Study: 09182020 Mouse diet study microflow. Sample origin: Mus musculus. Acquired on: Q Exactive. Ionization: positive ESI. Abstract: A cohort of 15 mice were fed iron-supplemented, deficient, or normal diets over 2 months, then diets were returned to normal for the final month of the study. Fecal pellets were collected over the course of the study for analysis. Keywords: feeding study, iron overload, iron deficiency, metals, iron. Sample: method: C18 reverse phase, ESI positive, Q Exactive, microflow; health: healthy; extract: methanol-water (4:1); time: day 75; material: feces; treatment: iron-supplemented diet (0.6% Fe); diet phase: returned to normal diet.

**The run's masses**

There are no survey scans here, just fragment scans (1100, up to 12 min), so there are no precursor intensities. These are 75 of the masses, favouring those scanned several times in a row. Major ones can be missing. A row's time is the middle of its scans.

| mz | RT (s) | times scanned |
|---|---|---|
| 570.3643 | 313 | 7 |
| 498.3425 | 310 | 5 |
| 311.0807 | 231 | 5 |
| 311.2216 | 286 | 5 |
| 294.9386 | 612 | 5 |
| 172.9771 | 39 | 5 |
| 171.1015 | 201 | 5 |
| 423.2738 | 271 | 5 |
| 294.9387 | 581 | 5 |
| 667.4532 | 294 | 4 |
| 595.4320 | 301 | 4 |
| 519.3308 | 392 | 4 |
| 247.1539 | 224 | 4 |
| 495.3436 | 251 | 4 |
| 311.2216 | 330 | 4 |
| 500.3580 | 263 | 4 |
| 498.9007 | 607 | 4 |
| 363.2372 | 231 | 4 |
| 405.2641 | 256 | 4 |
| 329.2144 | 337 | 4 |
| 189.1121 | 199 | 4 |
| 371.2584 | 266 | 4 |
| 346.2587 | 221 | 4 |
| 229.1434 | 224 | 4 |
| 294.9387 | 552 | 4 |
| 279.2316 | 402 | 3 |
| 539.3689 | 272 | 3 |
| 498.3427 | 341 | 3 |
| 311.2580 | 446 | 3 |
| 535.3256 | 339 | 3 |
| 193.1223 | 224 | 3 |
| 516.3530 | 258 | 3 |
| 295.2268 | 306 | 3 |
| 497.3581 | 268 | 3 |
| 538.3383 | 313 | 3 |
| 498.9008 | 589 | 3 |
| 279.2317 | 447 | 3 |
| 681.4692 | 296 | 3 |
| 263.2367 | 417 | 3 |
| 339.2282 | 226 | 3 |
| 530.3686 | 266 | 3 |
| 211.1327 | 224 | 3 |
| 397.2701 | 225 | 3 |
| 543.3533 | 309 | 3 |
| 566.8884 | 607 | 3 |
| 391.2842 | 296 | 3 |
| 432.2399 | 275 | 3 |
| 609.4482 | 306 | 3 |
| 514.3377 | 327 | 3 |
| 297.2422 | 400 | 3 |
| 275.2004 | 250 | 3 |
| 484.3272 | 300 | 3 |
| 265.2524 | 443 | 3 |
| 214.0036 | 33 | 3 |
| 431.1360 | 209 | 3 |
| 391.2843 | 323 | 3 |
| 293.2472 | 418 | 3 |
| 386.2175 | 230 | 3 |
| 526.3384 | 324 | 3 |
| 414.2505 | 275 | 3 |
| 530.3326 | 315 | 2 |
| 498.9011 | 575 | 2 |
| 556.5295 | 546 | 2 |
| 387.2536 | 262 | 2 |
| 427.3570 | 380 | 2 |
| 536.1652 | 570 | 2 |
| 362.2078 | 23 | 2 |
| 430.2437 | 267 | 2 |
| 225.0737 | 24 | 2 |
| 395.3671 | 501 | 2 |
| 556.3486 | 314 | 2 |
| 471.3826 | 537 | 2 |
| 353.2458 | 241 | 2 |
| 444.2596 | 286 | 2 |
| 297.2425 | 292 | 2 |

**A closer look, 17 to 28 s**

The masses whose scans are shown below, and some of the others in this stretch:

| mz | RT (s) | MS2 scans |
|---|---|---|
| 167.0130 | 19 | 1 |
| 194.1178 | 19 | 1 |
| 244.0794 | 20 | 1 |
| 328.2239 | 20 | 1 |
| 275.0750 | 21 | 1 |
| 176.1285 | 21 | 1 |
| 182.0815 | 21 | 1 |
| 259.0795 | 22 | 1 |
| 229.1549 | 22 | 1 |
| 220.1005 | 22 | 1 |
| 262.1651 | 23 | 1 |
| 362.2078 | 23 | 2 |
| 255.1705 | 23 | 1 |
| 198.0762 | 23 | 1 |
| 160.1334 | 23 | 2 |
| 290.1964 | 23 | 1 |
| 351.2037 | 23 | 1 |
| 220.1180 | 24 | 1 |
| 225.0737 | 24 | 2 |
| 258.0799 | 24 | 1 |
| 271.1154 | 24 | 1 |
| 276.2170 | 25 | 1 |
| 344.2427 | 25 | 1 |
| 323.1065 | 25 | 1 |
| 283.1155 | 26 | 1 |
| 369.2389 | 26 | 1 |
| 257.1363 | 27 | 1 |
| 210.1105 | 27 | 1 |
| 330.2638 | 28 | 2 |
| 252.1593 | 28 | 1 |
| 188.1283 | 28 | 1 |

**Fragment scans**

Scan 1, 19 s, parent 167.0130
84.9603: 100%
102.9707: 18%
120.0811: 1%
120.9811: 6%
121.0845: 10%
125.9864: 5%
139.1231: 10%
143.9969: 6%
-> Reads as inorganic or metal-containing ion. Confidence 0.80.

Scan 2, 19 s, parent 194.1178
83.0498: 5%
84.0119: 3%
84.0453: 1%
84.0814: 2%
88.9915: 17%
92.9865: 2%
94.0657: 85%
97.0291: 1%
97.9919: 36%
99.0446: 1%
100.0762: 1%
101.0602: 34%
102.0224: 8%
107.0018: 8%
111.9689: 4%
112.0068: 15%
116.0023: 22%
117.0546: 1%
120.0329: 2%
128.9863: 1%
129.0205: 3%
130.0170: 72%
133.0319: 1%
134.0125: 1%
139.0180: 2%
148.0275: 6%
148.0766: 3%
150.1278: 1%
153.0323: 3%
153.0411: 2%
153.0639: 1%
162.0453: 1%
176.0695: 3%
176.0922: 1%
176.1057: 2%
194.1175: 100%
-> Tentative composition C11H16NO2+. The call may need more than this one scan.

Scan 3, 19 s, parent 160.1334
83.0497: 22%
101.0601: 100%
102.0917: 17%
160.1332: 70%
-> Ion C8H18NO2+, likely [M]+ of C8H18NO2; structure open. Confidence 0.71.
Peak assignments:
- 83.0497 = C5H7O+
- 101.0601 = C5H9O2+
- 102.0917 = C5H12NO+
- 160.1332 = precursor
Possible structures for C8H18NO2 [M]+ (probability):
- (2-hydroxy-4-oxopentyl)-trimethylazanium, CC(=O)CC(O)C[N+](C)(C)C, p=46%
- none of these, p=54%

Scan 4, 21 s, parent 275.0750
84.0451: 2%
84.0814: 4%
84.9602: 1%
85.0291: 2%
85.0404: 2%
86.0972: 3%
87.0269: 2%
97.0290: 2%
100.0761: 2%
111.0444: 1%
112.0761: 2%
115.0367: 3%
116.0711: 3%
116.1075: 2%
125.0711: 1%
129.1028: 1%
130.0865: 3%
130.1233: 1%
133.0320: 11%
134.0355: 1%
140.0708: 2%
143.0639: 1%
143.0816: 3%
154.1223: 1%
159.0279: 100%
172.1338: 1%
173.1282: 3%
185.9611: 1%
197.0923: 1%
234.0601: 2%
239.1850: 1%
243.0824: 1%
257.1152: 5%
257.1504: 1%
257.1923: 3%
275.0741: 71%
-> [M+Na]+ of C10H12N4O4; best candidate, uncertain: Deoxyinosine, O=c1[nH]cnc2c1ncn2C1CC(O)C(CO)O1. Confidence 0.57.
Peak assignments:
- 84.0814 = C5H10N+
- 159.0279 = C5H4N4NaO+
- 275.0741 = precursor
Possible structures for C10H12N4O4 [M+Na]+ (probability):
- Deoxyinosine, O=c1[nH]cnc2c1ncn2C1CC(O)C(CO)O1, p=57%
- none of these, p=43%

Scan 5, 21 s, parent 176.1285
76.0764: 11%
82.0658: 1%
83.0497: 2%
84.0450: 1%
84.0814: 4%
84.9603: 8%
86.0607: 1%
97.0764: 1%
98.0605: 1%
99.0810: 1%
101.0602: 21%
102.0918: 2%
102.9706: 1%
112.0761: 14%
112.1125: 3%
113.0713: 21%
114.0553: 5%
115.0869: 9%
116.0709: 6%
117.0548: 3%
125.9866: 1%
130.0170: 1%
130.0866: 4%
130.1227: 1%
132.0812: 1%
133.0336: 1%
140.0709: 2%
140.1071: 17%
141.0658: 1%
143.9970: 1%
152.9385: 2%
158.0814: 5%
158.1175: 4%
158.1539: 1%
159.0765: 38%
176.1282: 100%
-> Ion C8H18NO3+, likely [M+H]+ of C8H17NO3; structure open. Confidence 0.96.
Peak assignments:
- 76.0764 = C3H10NO+
- 83.0497 = C5H7O+
- 84.0814 = C5H10N+
- 101.0602 = C5H9O2+
- 102.0918 = C5H12NO+
- 112.0761 = C6H10NO+
- 112.1125 = C7H14N+
- 114.0553 = C5H8NO2+
- 116.0709 = C5H10NO2+
- 117.0548 = C5H9O3+
- 130.0866 = C6H12NO2+
- 140.1071 = C8H14NO+
- 158.1175 = C8H16NO2+
- 176.1282 = precursor
Possible structures for C8H17NO3 [M+H]+ (probability):
- 5-(3-hydroxypropylamino)pentanoic acid, O=C(O)CCCCNCCCO, p=15%
- none of these, p=85%

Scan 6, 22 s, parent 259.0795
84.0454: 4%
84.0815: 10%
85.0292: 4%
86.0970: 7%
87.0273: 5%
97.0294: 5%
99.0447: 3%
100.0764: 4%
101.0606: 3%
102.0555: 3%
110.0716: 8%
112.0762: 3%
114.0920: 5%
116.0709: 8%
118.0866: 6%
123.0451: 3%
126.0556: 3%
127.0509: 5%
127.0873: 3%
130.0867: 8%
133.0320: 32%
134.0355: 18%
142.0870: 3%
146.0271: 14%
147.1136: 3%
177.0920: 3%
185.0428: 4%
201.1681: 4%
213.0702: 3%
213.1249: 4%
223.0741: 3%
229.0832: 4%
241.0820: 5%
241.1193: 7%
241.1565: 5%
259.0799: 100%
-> Low-mass fragments fit 127.0873 C6H11N2O+, 127.0509 C5H7N2O2+, 126.0556 C6H8NO2+, 116.0709 C5H10NO2+, 112.0762 C6H10NO+, 110.0716 C5H8N3+, 102.0555 C4H8NO2+, 100.0764 C5H10NO+, 99.0447 C5H7O2+.

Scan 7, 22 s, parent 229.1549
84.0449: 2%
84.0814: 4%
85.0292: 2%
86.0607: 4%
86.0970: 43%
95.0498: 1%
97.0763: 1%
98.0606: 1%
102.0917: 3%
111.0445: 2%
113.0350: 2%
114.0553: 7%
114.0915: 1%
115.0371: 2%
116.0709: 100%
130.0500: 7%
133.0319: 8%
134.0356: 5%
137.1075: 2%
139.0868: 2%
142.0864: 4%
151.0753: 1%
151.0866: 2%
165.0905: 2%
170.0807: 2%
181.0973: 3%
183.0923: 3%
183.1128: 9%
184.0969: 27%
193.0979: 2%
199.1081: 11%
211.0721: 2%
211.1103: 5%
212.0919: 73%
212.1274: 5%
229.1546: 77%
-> Tentatively H-Ile-Pro-OH, CCC(C)C(N)C(=O)N1CCCC1C(=O)O or a related isomer (C11H20N2O3, [M+H]+). Confidence 0.51. Likely class: Carboxylic acids and derivatives.
Peak assignments:
- 84.0814 = C5H10N+
- 86.0607 = C4H8NO+
- 86.0970 = C5H12N+
- 114.0553 = C5H8NO2+
- 116.0709 = C5H10NO2+
- 130.0500 = C5H8NO3+
- 142.0864 = C7H12NO2+
- 183.1128 = C9H15N2O2+
- 184.0969 = C9H14NO3+
- 199.1081 = C9H15N2O3+
- 229.1546 = precursor

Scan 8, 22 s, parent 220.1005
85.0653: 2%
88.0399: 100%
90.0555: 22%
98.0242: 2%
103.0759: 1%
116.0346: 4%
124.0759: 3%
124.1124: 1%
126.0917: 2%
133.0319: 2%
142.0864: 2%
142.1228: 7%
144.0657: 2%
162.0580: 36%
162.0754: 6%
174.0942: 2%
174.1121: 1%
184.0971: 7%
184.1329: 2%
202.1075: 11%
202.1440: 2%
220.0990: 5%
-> Ion C9H18NO3S+, likely [M+H]+ of C9H17NO3S; structure open. Confidence 0.82. Likely class: Carboxylic acids and derivatives.
Peak assignments:
- 88.0399 = C3H6NO2+
- 90.0555 = C3H8NO2+
- 116.0346 = C4H6NO3+
- 142.1228 = C8H16NO+
- 162.0580 = C6H12NO2S+
- 184.0971 = C9H14NO3+
- 220.0990 = precursor
Possible structures for C9H17NO3S [M+H]+ (probability):
- CSCCC(NCCC(C)=O)C(=O)O (in silico), p=17%
- CC(=O)CC(C)NC(CCS)C(=O)O, p=13%
- none of these, p=70%

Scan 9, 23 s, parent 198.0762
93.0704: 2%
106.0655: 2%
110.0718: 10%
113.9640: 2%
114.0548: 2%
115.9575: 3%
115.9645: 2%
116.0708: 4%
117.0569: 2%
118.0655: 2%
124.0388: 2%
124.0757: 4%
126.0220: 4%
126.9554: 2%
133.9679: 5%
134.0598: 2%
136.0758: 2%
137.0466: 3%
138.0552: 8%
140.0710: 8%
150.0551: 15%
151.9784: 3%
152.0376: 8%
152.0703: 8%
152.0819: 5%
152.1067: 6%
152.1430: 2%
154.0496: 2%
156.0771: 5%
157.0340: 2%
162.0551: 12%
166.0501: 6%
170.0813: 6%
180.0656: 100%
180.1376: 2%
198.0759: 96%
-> Ion C9H12NO4+, likely [M+H]+ of C9H11NO4; structure open. Confidence 0.88.
Peak assignments:
- 124.0757 = C7H10NO+
- 138.0552 = C7H8NO2+
- 140.0710 = C7H10NO2+
- 150.0551 = C8H8NO2+
- 152.0703 = C8H10NO2+
- 162.0551 = C9H8NO2+
- 166.0501 = C8H8NO3+
- 170.0813 = C8H12NO3+
- 180.0656 = C9H10NO3+
- 198.0759 = precursor
Possible structures for C9H11NO4 [M+H]+ (probability):
- 3-hydroxy-2-(4-hydroxyanilino)propanoic acid, O=C(O)C(CO)Nc1ccc(O)cc1, p=22%
- O=C(O)c1ccc(O)c(NCCO)c1 (in silico), p=11%
- none of these, p=67%

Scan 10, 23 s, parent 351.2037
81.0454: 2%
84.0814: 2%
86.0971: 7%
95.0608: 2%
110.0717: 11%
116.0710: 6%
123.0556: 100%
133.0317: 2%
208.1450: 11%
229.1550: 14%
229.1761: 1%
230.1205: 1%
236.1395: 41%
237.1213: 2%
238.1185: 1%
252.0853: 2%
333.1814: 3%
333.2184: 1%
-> Ion C17H27N4O4+, likely [M+H]+ of C17H26N4O4; structure open. Confidence 0.79. Likely class: Carboxylic acids and derivatives.
Peak assignments:
- 86.0971 = C5H12N+
- 110.0717 = C5H8N3+
- 116.0710 = C5H10NO2+
- 123.0556 = C6H7N2O+
- 208.1450 = C11H18N3O+
- 229.1550 = C11H21N2O3+
- 236.1395 = C12H18N3O2+

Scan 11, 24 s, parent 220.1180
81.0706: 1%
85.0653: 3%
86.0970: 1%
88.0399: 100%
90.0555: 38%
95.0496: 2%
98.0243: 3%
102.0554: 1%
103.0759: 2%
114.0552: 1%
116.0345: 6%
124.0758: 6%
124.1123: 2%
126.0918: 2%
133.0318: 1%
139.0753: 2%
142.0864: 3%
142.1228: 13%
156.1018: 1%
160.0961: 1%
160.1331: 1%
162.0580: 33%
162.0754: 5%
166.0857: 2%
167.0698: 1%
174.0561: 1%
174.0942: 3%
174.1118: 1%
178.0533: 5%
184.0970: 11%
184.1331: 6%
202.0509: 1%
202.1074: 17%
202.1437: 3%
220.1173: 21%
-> [M+H]+ of C9H17NO5; best candidate, uncertain: pantothenic acid, CC(C)(CO)C(O)C(=O)NCCC(=O)O. Confidence 0.65. Likely class: Organooxygen compounds.
Peak assignments:
- 88.0399 = C3H6NO2+
- 90.0555 = C3H8NO2+
- 116.0345 = C4H6NO3+
- 124.0758 = C7H10NO+
- 142.1228 = C8H16NO+
- 184.0970 = C9H14NO3+
- 202.1074 = C9H16NO4+
- 220.1173 = precursor
Possible structures for C9H17NO5 [M+H]+ (probability):
- pantothenic acid, CC(C)(CO)C(O)C(=O)NCCC(=O)O, p=65%
- none of these, p=35%

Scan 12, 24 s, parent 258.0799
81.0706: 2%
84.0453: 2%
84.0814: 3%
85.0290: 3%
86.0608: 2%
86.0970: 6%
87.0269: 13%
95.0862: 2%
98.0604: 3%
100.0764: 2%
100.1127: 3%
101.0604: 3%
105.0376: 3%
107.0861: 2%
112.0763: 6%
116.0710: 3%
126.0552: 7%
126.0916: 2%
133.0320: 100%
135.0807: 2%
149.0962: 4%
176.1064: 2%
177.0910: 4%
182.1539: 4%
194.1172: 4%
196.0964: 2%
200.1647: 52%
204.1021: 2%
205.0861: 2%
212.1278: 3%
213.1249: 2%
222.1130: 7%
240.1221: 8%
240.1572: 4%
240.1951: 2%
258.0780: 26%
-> Low-mass fragments fit 126.0552 C6H8NO2+, 112.0763 C6H10NO+, 86.0970 C5H12N+.

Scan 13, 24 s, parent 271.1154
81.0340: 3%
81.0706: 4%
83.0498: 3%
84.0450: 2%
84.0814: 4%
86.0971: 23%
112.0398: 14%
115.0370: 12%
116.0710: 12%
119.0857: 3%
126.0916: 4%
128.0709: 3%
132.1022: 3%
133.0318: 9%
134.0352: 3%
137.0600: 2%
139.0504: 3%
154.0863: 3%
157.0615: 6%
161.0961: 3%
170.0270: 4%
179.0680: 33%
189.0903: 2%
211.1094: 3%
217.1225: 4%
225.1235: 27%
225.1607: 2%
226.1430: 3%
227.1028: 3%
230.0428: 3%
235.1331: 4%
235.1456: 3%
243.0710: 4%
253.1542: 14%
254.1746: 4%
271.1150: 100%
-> Low-mass fragments fit 161.0961 C11H13O+, 154.0863 C8H12NO2+, 139.0504 C6H7N2O2+, 132.1022 C6H14NO2+, 128.0709 C6H10NO2+, 126.0916 C7H12NO+, 119.0857 C9H11+, 116.0710 C5H10NO2+, 112.0398 C5H6NO2+, 86.0971 C5H12N+, 84.0814 C5H10N+, 84.0450 C4H6NO+, 83.0498 C5H7O+, 81.0706 C6H9+, 81.0340 C5H5O+.

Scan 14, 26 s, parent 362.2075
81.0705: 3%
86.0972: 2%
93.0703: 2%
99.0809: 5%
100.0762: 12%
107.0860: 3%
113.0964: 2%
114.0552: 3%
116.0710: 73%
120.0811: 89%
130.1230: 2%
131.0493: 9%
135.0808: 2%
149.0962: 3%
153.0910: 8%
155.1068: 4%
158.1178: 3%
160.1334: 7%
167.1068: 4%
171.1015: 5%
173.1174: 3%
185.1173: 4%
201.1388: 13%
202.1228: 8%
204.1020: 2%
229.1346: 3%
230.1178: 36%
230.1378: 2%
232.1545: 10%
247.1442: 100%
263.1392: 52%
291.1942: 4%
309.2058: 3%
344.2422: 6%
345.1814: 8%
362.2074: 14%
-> Tentatively Val-Phe-Pro, CC(C)C(N)C(=O)NC(Cc1ccccc1)C(=O)N1CCCC1C(=O)O or a related isomer (C19H27N3O4, [M+H]+). Confidence 0.52. Likely class: Carboxylic acids and derivatives.
Peak assignments:
- 99.0809 = C6H11O+
- 100.0762 = C5H10NO+
- 116.0710 = C5H10NO2+
- 120.0811 = C8H10N+
- 131.0493 = C9H7O+
- 153.0910 = C9H13O2+
- 155.1068 = C9H15O2+
- 160.1334 = C8H18NO2+
- 171.1015 = C9H15O3+
- 185.1173 = C10H17O3+
- 201.1388 = C13H17N2+
- 202.1228 = C13H16NO+
- 230.1178 = C14H16NO2+
- 232.1545 = C11H22NO4+
- 247.1442 = C14H19N2O2+
- 263.1392 = C14H19N2O3+
- 345.1814 = C19H25N2O4+
- 362.2074 = precursor

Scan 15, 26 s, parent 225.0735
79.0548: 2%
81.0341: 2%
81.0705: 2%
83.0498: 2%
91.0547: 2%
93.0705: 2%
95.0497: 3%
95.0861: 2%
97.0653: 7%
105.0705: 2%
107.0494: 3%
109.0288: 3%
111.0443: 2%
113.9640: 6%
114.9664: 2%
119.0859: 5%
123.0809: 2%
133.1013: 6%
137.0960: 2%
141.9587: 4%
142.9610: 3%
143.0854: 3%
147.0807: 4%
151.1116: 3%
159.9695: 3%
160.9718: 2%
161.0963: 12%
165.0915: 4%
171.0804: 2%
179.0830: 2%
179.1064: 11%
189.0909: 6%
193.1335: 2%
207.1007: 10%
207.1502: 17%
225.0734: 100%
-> Tentative composition C9H14NaO5+. Another ion of the same compound would help confirm this.

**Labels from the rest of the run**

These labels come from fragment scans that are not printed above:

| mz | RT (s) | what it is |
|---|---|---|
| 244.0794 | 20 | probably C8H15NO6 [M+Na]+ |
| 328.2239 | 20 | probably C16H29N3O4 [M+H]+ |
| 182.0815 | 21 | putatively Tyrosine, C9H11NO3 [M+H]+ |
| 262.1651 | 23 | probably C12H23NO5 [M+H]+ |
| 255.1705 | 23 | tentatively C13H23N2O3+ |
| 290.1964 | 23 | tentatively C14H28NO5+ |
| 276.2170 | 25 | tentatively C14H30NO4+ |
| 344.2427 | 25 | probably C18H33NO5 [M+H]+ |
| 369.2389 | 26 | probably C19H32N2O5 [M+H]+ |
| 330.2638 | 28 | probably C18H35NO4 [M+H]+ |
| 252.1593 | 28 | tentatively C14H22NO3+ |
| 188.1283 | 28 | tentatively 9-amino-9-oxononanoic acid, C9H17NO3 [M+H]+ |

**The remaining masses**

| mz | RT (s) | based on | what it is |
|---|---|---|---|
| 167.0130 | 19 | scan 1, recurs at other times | probably an inorganic or metal-containing ion (perhaps background, or a peak's tail) |
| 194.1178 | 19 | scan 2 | tentatively C11H16NO2+ |
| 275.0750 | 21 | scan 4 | tentatively Deoxyinosine, C10H12N4O4 [M+Na]+ |
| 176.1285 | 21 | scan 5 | probably C8H17NO3 [M+H]+ |
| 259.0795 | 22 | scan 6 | unlabelled |
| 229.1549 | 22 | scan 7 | tentatively H-Ile-Pro-OH or an isomer, C11H20N2O3 [M+H]+ |
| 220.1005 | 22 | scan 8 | probably C9H17NO3S [M+H]+ |
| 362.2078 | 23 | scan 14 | tentatively Val-Phe-Pro or an isomer, C19H27N3O4 [M+H]+ |
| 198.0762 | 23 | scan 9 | probably C9H11NO4 [M+H]+ |
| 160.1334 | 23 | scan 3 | probably C8H18NO2 [M]+ |
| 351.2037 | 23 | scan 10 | probably C17H26N4O4 [M+H]+ |
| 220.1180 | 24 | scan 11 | tentatively pantothenic acid, C9H17NO5 [M+H]+ |
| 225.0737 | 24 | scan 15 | tentatively C9H14NaO5+ |
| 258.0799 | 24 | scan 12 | unlabelled |
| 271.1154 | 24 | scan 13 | unlabelled |
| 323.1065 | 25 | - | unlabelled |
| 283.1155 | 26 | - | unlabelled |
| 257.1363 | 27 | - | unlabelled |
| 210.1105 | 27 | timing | probably [M+Na]+ of the molecule that gives 188.1283 (tentatively 9-amino-9-oxononanoic acid) |

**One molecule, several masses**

- At 28 s, 2 masses probably come from one molecule, tentatively 9-amino-9-oxononanoic acid (C9H17NO3): 188.1283 [M+H]+ and 210.1105 [M+Na]+.